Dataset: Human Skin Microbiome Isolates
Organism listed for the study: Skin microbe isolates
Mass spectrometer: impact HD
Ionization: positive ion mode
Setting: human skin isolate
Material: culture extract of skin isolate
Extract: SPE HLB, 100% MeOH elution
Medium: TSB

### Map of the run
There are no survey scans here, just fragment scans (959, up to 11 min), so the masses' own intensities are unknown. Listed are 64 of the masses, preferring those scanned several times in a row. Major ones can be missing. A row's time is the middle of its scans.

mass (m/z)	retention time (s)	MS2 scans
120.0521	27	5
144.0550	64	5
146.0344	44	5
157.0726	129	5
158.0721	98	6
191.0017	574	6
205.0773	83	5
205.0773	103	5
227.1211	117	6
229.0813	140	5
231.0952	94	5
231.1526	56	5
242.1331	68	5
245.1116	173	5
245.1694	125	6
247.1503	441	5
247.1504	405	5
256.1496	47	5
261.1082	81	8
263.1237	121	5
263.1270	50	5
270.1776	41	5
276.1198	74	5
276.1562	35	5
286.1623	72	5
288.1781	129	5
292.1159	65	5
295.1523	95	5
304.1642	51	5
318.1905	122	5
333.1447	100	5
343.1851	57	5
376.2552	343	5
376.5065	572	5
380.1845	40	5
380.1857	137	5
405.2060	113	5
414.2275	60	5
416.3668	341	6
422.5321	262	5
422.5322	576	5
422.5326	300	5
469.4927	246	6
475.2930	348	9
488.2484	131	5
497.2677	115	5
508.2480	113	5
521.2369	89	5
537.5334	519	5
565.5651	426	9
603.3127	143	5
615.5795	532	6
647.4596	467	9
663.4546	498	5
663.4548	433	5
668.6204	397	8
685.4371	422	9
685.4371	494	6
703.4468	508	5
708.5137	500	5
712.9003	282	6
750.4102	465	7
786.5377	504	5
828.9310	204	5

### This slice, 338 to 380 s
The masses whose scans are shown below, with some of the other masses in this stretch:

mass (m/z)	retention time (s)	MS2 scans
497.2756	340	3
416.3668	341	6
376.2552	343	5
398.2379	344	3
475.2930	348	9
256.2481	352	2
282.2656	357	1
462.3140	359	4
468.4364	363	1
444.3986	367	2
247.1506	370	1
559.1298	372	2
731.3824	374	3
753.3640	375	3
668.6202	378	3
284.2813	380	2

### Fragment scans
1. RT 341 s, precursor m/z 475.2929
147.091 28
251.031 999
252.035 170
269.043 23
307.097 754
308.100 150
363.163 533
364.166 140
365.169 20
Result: Tentative composition C26H35N8O+. Another ion of the same compound would help confirm this. Some main peaks are unassigned, so the spectrum may be mixed.

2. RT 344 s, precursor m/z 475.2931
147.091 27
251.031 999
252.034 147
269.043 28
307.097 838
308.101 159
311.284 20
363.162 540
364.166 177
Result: Tentative composition C26H35N8O+. Another ion of the same compound would help confirm this. Some main peaks are unassigned, so the spectrum may be mixed.

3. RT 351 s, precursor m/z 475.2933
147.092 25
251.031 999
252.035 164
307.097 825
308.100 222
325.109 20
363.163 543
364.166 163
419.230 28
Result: Tentative composition C26H35N8O+. Another ion of the same compound would help confirm this. Some main peaks are unassigned, so the spectrum may be mixed.

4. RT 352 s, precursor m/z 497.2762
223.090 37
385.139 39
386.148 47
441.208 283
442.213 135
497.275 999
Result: Tentative composition C27H37N4O5+. A better scan would help confirm this.

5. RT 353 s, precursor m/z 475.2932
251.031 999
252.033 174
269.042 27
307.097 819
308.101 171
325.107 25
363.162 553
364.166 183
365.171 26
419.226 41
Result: Tentative composition C26H35N8O+. Another ion of the same compound would help confirm this. Some main peaks are unassigned, so the spectrum may be mixed.

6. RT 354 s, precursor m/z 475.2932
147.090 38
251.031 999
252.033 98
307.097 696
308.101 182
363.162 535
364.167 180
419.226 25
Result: Tentative composition C26H35N8O+. Another ion of the same compound would help confirm this. Some main peaks are unassigned, so the spectrum may be mixed.

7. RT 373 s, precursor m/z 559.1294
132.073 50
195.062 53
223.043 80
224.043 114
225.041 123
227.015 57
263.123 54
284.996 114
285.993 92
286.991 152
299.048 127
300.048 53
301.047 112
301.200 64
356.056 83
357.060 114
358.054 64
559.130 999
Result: Tentative composition C26H25ClN6NaO3S+. A better scan would help confirm this. Confidence 0.69.
Ranked candidates for C26H25ClN6O3S [M+Na]+:
N#CCCN(C1CCCC1)S(=O)(=O)c1ccc(Nc2ncc3c(n2)-c2ccc(Cl)cc2NC(=O)C3)cc1 0.08
[C-]#[N+]CCN(C1CCCC1)S(=O)(=O)c1ccc(Nc2ncc3c(n2)-c2ccc(Cl)cc2NC(=O)C3)cc1 0.03
other 0.89
Peak formulas, by exact mass:
m/z 559.130 precursor
m/z 358.054 C21H12NO3S+
m/z 300.048 C19H10NOS+
m/z 227.015 C8H8ClN4S+
m/z 224.043 C10H7N3NaO2+
m/z 195.062 C6H7N6O2+

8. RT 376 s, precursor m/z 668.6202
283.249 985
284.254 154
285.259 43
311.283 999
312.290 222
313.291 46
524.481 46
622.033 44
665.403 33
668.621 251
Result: Tentative composition C41H82NO5+. A better scan would help confirm this.

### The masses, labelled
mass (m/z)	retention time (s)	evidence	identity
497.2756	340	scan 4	tentatively C27H37N4O5+
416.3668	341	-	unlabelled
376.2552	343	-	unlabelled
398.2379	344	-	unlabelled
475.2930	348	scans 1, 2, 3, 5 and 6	tentatively C26H35N8O+ (the spectrum may be mixed)
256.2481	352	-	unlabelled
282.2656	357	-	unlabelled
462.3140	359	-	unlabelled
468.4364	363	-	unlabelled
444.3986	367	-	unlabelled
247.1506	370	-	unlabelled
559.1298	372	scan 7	tentatively C26H25ClN6NaO3S+
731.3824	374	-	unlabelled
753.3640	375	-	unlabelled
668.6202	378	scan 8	tentatively C41H82NO5+
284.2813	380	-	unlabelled